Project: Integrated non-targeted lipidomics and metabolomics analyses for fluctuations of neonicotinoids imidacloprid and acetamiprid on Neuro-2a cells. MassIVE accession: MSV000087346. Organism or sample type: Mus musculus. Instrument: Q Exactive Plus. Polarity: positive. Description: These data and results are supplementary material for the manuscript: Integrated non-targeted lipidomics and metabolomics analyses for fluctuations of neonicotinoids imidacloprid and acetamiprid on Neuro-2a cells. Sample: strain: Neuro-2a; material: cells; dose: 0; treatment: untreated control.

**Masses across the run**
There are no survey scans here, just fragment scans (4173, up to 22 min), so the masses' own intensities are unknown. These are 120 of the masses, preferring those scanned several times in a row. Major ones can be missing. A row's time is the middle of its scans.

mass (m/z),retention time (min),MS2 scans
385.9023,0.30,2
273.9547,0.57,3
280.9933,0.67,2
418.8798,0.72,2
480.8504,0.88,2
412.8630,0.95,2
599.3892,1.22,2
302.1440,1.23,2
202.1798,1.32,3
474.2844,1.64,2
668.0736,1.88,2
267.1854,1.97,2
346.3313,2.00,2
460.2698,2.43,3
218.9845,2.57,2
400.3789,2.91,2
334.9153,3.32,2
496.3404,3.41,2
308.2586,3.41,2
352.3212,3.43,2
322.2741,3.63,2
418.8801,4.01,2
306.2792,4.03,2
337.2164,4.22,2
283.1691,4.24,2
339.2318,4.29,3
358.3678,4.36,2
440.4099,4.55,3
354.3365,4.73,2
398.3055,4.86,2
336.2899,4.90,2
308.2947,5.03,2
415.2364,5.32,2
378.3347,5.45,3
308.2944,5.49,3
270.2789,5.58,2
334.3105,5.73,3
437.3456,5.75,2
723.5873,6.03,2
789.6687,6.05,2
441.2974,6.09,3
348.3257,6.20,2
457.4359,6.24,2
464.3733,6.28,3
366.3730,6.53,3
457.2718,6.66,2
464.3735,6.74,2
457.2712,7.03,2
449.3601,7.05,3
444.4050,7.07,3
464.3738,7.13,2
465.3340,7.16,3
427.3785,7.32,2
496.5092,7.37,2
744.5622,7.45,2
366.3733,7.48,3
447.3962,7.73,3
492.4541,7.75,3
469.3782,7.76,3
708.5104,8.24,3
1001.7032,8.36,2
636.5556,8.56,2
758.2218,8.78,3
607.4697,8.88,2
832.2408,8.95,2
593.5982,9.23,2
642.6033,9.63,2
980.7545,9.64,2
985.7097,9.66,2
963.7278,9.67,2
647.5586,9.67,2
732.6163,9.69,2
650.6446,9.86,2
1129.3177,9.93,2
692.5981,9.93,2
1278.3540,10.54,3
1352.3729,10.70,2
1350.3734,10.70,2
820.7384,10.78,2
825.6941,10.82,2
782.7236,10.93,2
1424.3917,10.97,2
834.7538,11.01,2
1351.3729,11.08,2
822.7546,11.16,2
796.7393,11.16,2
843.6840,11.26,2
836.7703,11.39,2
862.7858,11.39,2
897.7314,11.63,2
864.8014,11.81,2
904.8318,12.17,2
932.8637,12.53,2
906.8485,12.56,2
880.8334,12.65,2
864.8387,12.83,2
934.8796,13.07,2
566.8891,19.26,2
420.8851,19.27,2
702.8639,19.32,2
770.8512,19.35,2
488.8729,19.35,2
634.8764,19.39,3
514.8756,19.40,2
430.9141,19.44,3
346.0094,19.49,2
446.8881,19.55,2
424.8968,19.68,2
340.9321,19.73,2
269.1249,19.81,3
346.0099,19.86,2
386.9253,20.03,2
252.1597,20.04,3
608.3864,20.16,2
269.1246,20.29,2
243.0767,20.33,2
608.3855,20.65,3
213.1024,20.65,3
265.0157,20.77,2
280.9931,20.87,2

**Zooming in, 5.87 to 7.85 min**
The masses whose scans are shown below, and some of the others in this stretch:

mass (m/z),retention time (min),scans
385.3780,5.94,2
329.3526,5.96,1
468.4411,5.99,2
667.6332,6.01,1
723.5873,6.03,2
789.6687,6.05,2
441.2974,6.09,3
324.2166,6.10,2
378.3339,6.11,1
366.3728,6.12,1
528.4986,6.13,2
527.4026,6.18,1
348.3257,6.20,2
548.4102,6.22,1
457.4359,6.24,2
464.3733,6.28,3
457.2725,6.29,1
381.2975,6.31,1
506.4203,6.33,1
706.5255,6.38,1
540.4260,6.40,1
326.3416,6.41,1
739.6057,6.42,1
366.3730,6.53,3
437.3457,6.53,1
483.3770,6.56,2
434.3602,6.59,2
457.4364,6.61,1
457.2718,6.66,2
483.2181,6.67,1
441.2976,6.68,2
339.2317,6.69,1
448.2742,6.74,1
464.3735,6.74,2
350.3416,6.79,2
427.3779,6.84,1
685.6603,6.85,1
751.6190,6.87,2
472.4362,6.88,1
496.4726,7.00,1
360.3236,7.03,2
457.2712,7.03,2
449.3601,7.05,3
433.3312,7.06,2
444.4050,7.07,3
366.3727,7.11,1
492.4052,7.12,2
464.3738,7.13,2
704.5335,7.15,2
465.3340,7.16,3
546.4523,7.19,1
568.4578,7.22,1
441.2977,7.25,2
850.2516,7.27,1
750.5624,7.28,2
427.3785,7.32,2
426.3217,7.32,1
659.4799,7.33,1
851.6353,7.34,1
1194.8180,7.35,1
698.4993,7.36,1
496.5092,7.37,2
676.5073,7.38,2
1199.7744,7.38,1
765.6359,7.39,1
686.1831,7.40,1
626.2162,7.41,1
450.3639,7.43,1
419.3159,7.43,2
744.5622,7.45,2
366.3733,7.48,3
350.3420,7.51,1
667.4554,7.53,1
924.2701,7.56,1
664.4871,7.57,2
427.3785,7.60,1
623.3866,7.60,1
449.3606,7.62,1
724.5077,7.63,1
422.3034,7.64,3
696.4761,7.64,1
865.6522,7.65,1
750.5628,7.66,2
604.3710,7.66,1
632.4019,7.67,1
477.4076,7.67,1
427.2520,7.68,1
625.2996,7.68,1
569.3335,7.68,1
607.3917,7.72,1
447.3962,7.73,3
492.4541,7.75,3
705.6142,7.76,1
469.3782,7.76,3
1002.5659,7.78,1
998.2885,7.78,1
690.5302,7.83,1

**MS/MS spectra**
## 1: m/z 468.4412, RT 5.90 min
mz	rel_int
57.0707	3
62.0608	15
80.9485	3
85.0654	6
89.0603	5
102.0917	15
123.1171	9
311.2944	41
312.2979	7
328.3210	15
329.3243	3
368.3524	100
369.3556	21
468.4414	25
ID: [M+H]+ of C29H57NO3; probably CCCCCCCCCCCCCCCCCC(=O)OCCN1C(C)(C)CC(O)CC1(C)C or a near isomer. Likely class: Fatty Acyls.
Fragment ions:
  468.4414 = precursor
  368.3524 = C23H46NO2+
  328.3210 = C20H42NO2+
  311.2944 = C20H39O2+
  102.0917 = C5H12NO+
  85.0654 = C5H9O+
  62.0608 = C2H8NO+

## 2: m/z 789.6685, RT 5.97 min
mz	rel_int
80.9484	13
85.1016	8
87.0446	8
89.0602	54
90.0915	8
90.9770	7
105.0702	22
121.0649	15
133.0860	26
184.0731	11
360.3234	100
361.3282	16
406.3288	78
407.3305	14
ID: Low-mass fragments fit 133.0860 C6H13O3+, 121.0649 C8H9O+, 105.0702 C8H9+, 90.0915 C4H12NO+, 89.0602 C4H9O2+, 87.0446 C4H7O2+, 85.1016 C6H13+. Often a marker: 133.0860 (polyethylene glycol unit), 89.0602 (polyethylene glycol unit); isomers are possible.

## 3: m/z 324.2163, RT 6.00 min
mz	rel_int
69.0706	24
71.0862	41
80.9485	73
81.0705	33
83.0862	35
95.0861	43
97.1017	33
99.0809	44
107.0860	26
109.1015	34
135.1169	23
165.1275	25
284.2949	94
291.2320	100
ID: Ion formula probably C18H30NO4+.
Fragment ions:
  165.1275 = C11H17O+
  135.1169 = C10H15+
  109.1015 = C8H13+
  107.0860 = C8H11+
  99.0809 = C6H11O+
  97.1017 = C7H13+
  95.0861 = C7H11+
  83.0862 = C6H11+
  81.0705 = C6H9+
  71.0862 = C5H11+
  69.0706 = C5H9+

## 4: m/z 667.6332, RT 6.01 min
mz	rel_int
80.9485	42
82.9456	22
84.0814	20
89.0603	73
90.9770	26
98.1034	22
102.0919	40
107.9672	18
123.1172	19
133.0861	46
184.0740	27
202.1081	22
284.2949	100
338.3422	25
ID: Low-mass fragments fit 133.0861 C6H13O3+, 102.0919 C5H12NO+, 89.0603 C4H9O2+, 84.0814 C5H10N+. Often a marker: 133.0861 (polyethylene glycol unit), 89.0603 (polyethylene glycol unit), 84.0814 (lysine or pipecolate immonium); isomers are possible.

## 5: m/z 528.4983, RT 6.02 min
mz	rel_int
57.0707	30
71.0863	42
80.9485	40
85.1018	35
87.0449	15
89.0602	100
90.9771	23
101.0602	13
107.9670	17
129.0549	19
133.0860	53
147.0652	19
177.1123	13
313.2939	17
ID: Ion formula probably C32H66NO4+. This ion alone may not settle the call.
Fragment ions:
  147.0652 = C6H11O4+
  129.0549 = C6H9O3+
  101.0602 = C5H9O2+
  87.0449 = C4H7O2+
  85.1018 = C6H13+
  71.0863 = C5H11+
  57.0707 = C4H9+

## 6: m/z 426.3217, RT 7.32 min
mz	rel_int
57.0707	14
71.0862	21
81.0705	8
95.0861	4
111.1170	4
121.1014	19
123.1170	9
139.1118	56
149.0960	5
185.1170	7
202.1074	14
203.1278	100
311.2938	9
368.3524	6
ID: Ranked ion formulas (unconfirmed): C24H44NO5+ 0.80. If C24H44NO5+: fragments: 203.1278 C10H19O4+, 202.1074 C9H16NO4+, 185.1170 C10H17O3+, 149.0960 C10H13O+, 139.1118 C9H15O+, 95.0861 C7H11+, 81.0705 C6H9+, 71.0862 C5H11+, 57.0707 C4H9+.

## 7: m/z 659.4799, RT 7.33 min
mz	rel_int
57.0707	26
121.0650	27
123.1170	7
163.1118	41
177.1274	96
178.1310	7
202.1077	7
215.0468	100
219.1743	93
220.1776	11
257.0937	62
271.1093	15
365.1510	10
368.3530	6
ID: Low-mass fragments fit 121.0650 C8H9O+.

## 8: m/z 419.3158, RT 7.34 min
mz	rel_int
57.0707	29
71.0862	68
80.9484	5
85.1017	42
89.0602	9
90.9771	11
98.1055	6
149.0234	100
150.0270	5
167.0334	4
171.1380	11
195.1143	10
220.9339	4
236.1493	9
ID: Ranked ion formulas (unconfirmed): C26H43O4+ 0.74. If C26H43O4+: fragments: 171.1380 C10H19O2+, 149.0234 C8H5O3+, 85.1017 C6H13+, 71.0862 C5H11+, 57.0707 C4H9+.

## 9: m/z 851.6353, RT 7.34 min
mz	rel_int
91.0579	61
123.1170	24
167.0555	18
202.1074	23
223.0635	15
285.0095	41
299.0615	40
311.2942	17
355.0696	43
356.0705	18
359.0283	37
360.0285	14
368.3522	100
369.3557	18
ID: No annotation.

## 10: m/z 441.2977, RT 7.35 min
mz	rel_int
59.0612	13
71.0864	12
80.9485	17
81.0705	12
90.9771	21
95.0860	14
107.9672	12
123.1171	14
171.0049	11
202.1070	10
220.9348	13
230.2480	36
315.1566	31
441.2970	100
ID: Low-mass fragments fit 95.0860 C7H11+, 81.0705 C6H9+.

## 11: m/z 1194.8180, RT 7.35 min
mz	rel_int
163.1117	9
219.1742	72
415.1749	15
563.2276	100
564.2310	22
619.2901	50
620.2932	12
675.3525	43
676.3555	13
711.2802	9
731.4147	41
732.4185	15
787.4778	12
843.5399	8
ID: Ion formula probably C73H112NO12+.

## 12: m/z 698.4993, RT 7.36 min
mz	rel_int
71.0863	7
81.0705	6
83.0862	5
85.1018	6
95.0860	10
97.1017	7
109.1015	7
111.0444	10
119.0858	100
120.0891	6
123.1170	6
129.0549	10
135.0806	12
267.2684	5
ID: Tentatively CCCCCCCCCCCCCCCCCC(=O)OCC(O)C1OC(c2ccc(C)c(C)c2)OC2COC(c3ccc(C)c(C)c3)OC21 or a related isomer (C42H64O7, [M+NH4]+). This scan alone may not settle the call.
Fragment ions:
  267.2684 = C18H35O+
  135.0806 = C9H11O+
  129.0549 = C6H9O3+
  119.0858 = C9H11+
  111.0444 = C6H7O2+
  109.1015 = C8H13+
  97.1017 = C7H13+
  95.0860 = C7H11+
  85.1018 = C6H13+
  83.0862 = C6H11+
  81.0705 = C6H9+
  71.0863 = C5H11+

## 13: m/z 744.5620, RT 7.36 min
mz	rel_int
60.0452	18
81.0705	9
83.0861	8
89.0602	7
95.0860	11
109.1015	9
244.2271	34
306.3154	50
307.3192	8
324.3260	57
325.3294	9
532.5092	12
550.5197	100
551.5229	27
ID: Ion C41H78NO10+, likely [M+H]+ of C41H77NO10; structure open.
Fragment ions:
  550.5197 = C35H68NO3+
  532.5092 = C35H66NO2+
  324.3260 = C21H42NO+
  306.3154 = C21H40N+
  244.2271 = C14H30NO2+
  109.1015 = C8H13+
  95.0860 = C7H11+
  83.0861 = C6H11+
  81.0705 = C6H9+
  60.0452 = C2H6NO+

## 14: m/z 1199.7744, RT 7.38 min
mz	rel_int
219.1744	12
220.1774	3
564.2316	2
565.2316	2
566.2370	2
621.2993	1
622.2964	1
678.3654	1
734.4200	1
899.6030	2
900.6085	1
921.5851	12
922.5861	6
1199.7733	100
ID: Likely Antioxidant 1010, CC(C)(C)c1cc(CCC(=O)OCC(COC(=O)CCc2cc(C(C)(C)C)c(O)c(C(C)(C)C)c2)(COC(=O)CCc2cc(C(C)(C)C)c(O)c(C(C)(C)C)c2)COC(=O)CCc2cc(C(C)(C)C)c(O)c(C(C)(C)C)c2)cc(C(C)(C)C)c1O (C73H108O12, [M+Na]+).
Candidates for C73H108O12 [M+Na]+, with the chance of each:
  Antioxidant 1010, CC(C)(C)c1cc(CCC(=O)OCC(COC(=O)CCc2cc(C(C)(C)C)c(O)c(C(C)(C)C)c2)(COC(=O)CCc2cc(C(C)(C)C)c(O)c(C(C)(C)C)c2)COC(=O)CCc2cc(C(C)(C)C)c(O)c(C(C)(C)C)c2)cc(C(C)(C)C)c1O 0.72
  not listed 0.28
Fragment ions:
  1199.7733 = precursor
  921.5851 = C56H82NaO9+
  219.1744 = C15H23O+ from *Cc1cc(C(C)(C)C)c(O)c(C(C)(C)C)c1

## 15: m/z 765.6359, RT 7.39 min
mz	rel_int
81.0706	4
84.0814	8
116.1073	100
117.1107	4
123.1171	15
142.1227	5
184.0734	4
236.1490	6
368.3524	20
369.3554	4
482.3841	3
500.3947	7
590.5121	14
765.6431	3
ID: Low-mass fragments fit 116.1073 C6H14NO+, 84.0814 C5H10N+.

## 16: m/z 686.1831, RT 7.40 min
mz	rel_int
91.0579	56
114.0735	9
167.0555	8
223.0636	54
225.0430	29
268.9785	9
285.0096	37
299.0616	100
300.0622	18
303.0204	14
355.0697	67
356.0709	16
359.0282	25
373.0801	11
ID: Reads as siloxane background ion.

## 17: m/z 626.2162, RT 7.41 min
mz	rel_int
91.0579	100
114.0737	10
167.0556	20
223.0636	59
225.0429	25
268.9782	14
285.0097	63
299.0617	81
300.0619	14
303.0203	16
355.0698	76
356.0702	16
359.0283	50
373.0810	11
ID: Reads as siloxane background ion.

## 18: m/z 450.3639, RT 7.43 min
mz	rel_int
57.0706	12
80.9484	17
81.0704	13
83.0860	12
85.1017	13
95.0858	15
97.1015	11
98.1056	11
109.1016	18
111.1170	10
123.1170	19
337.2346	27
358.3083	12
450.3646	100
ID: Low-mass fragments fit 111.1170 C8H15+, 109.1016 C8H13+, 97.1015 C7H13+, 95.0858 C7H11+, 85.1017 C6H13+, 83.0860 C6H11+, 81.0704 C6H9+, 57.0706 C4H9+.

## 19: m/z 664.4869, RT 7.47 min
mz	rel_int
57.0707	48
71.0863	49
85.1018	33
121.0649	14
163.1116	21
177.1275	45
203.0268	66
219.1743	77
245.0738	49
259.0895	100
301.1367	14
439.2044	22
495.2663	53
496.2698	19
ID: Low-mass fragments fit 121.0649 C8H9O+, 85.1018 C6H13+, 71.0863 C5H11+.

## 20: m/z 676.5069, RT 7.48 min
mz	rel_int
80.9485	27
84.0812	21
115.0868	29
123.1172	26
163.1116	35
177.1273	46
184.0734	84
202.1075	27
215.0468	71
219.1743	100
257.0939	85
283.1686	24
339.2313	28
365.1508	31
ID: Low-mass fragments fit 115.0868 C5H11N2O+, 84.0812 C5H10N+. Often a marker: 84.0812 (lysine or pipecolate immonium); isomers are possible.

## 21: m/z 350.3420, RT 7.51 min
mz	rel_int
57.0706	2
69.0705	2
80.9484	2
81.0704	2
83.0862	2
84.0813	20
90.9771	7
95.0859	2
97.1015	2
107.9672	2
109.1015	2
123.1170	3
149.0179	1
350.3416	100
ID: Low-mass fragments fit 109.1015 C8H13+, 97.1015 C7H13+, 95.0859 C7H11+, 84.0813 C5H10N+, 83.0862 C6H11+, 81.0704 C6H9+, 69.0705 C5H9+, 57.0706 C4H9+. Often a marker: 84.0813 (lysine or pipecolate immonium); isomers are possible.

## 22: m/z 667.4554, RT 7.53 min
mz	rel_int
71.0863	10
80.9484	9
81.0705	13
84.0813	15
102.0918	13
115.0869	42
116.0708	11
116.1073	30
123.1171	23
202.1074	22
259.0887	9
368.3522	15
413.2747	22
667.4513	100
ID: Low-mass fragments fit 116.1073 C6H14NO+, 116.0708 C5H10NO2+, 115.0869 C5H11N2O+, 102.0918 C5H12NO+, 84.0813 C5H10N+, 81.0705 C6H9+, 71.0863 C5H11+. Often a marker: 84.0813 (lysine or pipecolate immonium); isomers are possible.

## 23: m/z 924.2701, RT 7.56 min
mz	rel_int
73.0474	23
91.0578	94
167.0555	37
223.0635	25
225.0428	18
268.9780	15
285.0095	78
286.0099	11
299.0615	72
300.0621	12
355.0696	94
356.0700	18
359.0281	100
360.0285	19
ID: Reads as siloxane background ion.

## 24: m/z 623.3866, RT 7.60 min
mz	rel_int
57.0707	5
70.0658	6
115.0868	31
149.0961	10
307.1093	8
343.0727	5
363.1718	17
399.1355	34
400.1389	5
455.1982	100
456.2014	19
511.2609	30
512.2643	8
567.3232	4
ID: Ion formula probably C38H56O5P+.
Fragment ions:
  511.2609 = C30H40O5P+
  455.1982 = C26H32O5P+
  399.1355 = C22H24O5P+
  363.1718 = C20H28O4P+
  343.0727 = C18H16O5P+
  307.1093 = C16H20O4P+
  149.0961 = C10H13O+
  57.0707 = C4H9+

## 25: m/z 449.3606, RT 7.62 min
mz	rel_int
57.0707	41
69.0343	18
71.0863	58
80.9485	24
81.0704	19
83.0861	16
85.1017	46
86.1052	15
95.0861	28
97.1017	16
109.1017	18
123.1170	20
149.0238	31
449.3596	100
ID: Ion formula probably C26H50NaO4+.
Candidates for C26H50O4 [M+Na]+, with the chance of each:
  Dioctyl sebacate, CCCCCCCCOC(=O)CCCCCCCCC(=O)OCCCCCCCC 0.13
  bis (2ethylhexyl) sebacate, CCCCC(CC)COC(=O)CCCCCCCCC(=O)OCC(CC)CCCC 0.09
  bis(6-methylheptyl) decanedioate, CC(C)CCCCCOC(=O)CCCCCCCCC(=O)OCCCCCC(C)C 0.07
  bis(2-methylpropyl) octadecanedioate, CC(C)COC(=O)CCCCCCCCCCCCCCCCC(=O)OCC(C)C 0.03
  not listed 0.68
Fragment ions:
  449.3596 = precursor
  109.1017 = C8H13+
  97.1017 = C7H13+
  95.0861 = C7H11+
  85.1017 = C6H13+
  83.0861 = C6H11+
  81.0704 = C6H9+
  71.0863 = C5H11+
  69.0343 = C4H5O+
  57.0707 = C4H9+

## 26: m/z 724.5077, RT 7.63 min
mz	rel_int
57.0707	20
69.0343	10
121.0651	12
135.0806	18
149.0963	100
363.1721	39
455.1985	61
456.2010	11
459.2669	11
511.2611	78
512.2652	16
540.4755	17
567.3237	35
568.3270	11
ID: Low-mass fragments fit 149.0963 C10H13O+, 135.0806 C9H11O+, 121.0651 C8H9O+, 69.0343 C4H5O+.

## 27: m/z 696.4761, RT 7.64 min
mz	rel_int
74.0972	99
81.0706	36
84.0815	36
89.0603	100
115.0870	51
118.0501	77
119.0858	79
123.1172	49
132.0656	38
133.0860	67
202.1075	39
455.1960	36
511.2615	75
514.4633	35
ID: Low-mass fragments fit 133.0860 C6H13O3+, 132.0656 C5H10NO3+, 119.0858 C9H11+, 118.0501 C4H8NO3+, 115.0870 C5H11N2O+, 89.0603 C4H9O2+, 84.0815 C5H10N+, 81.0706 C6H9+, 74.0972 C4H12N+. Often a marker: 133.0860 (polyethylene glycol unit), 89.0603 (polyethylene glycol unit), 84.0815 (lysine or pipecolate immonium); isomers are possible.

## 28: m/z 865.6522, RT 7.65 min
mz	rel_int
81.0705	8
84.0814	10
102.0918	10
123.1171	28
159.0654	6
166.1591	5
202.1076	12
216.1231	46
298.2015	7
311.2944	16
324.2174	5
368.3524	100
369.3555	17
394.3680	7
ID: Low-mass fragments fit 102.0918 C5H12NO+, 84.0814 C5H10N+, 81.0705 C6H9+.

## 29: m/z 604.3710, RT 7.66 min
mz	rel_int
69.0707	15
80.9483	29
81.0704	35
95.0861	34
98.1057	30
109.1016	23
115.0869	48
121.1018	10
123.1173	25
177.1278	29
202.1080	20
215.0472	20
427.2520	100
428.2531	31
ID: Low-mass fragments fit 115.0869 C5H11N2O+, 109.1016 C8H13+, 95.0861 C7H11+, 81.0704 C6H9+.

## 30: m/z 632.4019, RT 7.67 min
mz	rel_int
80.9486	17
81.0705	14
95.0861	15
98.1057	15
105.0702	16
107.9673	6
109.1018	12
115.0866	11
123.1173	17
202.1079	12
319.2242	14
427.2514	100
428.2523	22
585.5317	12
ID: Low-mass fragments fit 115.0866 C5H11N2O+, 109.1018 C8H13+, 105.0702 C8H9+, 95.0861 C7H11+, 81.0705 C6H9+.

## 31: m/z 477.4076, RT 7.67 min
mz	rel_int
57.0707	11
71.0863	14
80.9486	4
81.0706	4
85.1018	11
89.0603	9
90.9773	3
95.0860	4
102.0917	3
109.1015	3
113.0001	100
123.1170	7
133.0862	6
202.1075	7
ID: Low-mass fragments fit 133.0862 C6H13O3+, 89.0603 C4H9O2+, 85.1018 C6H13+, 71.0863 C5H11+.

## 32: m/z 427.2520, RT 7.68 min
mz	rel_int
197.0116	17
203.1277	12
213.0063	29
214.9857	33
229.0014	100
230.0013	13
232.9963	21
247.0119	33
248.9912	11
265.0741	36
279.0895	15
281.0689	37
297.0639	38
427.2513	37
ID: No annotation.

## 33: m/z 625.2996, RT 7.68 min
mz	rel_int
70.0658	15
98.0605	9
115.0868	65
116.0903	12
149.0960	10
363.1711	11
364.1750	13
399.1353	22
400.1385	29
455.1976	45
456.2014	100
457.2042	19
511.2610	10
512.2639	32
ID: Low-mass fragments fit 115.0868 C5H11N2O+, 98.0605 C5H8NO+, 70.0658 C4H8N+. Often a marker: 70.0658 (proline immonium); isomers are possible.

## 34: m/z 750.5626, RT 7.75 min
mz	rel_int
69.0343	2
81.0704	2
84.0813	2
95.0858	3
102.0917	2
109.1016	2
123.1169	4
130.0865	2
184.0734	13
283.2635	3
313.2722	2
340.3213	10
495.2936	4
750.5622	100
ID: Low-mass fragments fit 130.0865 C6H12NO2+, 109.1016 C8H13+, 102.0917 C5H12NO+, 95.0858 C7H11+, 84.0813 C5H10N+, 81.0704 C6H9+, 69.0343 C4H5O+.

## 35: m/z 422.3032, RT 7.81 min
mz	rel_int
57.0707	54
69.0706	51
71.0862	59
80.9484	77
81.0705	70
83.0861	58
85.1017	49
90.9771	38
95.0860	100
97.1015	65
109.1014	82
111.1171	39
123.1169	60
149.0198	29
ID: Low-mass fragments fit 111.1171 C8H15+, 109.1014 C8H13+, 97.1015 C7H13+, 95.0860 C7H11+, 85.1017 C6H13+, 83.0861 C6H11+, 81.0705 C6H9+, 71.0862 C5H11+, 69.0706 C5H9+.

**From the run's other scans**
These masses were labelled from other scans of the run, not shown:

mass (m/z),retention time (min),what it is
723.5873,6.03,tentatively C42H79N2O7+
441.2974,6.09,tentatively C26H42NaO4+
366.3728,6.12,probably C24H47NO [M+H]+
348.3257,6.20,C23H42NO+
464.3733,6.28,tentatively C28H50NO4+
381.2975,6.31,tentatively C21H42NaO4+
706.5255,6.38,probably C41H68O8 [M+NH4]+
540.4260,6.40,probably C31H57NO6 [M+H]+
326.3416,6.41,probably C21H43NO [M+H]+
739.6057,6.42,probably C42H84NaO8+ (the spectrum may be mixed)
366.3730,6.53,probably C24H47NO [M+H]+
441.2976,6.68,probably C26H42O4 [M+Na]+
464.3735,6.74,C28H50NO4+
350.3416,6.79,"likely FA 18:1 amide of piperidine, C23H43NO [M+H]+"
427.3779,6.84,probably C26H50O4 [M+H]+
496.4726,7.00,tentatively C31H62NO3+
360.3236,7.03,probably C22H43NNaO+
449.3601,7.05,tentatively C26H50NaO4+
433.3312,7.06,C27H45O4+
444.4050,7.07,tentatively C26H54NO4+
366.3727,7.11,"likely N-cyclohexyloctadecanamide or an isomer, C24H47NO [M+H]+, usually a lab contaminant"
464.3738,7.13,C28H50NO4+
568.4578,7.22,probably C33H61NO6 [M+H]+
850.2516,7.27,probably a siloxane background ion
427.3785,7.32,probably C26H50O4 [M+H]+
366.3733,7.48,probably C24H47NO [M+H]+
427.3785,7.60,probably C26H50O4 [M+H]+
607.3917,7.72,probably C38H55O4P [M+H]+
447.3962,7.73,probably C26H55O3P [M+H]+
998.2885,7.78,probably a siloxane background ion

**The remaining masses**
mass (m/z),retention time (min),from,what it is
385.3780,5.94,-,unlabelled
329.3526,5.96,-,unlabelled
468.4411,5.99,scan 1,"likely CCCCCCCCCCCCCCCCCC(=O)OCCN1C(C)(C)CC(O)CC1(C)C or an isomer, C29H57NO3 [M+H]+, usually a lab contaminant"
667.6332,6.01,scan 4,unlabelled
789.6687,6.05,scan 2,unlabelled
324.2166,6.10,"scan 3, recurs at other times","tentatively C18H30NO4+ (perhaps background, or a peak's tail)"
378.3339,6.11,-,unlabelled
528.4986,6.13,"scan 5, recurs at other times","tentatively C32H66NO4+ (perhaps background, or a peak's tail)"
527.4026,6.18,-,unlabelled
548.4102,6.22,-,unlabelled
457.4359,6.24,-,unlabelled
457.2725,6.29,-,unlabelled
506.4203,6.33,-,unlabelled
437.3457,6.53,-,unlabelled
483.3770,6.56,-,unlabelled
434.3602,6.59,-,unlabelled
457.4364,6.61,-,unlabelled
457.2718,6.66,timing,probably [M+K]+ of the molecule that gives 441.2976 (C26H42O4)
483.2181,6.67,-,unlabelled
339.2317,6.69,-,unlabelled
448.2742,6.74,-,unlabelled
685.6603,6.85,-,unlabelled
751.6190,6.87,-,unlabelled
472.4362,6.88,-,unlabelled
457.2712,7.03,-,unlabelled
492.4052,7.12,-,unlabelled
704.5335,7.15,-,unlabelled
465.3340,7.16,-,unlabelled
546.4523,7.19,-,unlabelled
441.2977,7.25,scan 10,unlabelled
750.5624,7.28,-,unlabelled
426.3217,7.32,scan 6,unlabelled
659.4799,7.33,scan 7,unlabelled
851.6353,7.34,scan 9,unlabelled
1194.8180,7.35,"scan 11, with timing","probably [M+NH4]+ of the molecule that gives 1199.7744 (likely Antioxidant 1010), usually a lab contaminant"
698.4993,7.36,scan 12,"tentatively CCCCCCCCCCCCCCCCCC(=O)OCC(O)C1OC(c2ccc(C)c(C)c2)OC2COC(c3ccc(C)c(C)c3)OC21 or an isomer, C42H64O7 [M+NH4]+"
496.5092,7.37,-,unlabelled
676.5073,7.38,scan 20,unlabelled
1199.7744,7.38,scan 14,"likely Antioxidant 1010, C73H108O12 [M+Na]+, usually a lab contaminant"
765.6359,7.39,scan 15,unlabelled
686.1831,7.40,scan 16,probably a siloxane background ion
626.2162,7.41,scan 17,probably a siloxane background ion
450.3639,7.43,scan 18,unlabelled
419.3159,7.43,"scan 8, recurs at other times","unlabelled (perhaps background, or a peak's tail)"
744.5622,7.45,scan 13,probably C41H77NO10 [M+H]+
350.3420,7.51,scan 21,unlabelled
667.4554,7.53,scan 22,unlabelled
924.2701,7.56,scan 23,probably a siloxane background ion
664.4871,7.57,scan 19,unlabelled
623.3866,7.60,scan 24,tentatively C38H56O5P+
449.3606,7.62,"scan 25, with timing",probably [M+Na]+ of the molecule that gives 427.3785 (C26H50O4)
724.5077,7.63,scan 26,unlabelled
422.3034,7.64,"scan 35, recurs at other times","unlabelled (perhaps background, or a peak's tail)"
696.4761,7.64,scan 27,unlabelled
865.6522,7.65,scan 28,unlabelled
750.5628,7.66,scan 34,unlabelled
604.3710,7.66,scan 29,unlabelled
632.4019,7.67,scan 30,unlabelled
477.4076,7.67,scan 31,unlabelled
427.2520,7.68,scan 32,unlabelled
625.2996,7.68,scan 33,unlabelled
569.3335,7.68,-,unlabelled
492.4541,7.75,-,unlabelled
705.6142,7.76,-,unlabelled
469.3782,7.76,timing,probably [M+Na]+ of the molecule that gives 447.3962 (C26H55O3P)
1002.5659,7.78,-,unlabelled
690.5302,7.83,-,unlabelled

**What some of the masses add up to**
- At 6.68 min, 2 masses probably come from one molecule, C26H42O4: 441.2976 [M+Na]+ and 457.2718 [M+K]+.
- At 7.38 min, 2 masses probably come from one molecule, likely Antioxidant 1010 (C73H108O12), usually a lab contaminant: 1199.7744 [M+Na]+ and 1194.8180 [M+NH4]+.
- At 7.60 min, 2 masses probably come from one molecule, C26H50O4: 427.3785 [M+H]+ and 449.3606 [M+Na]+.
- At 7.73 min, 2 masses probably come from one molecule, C26H55O3P: 447.3962 [M+H]+ and 469.3782 [M+Na]+.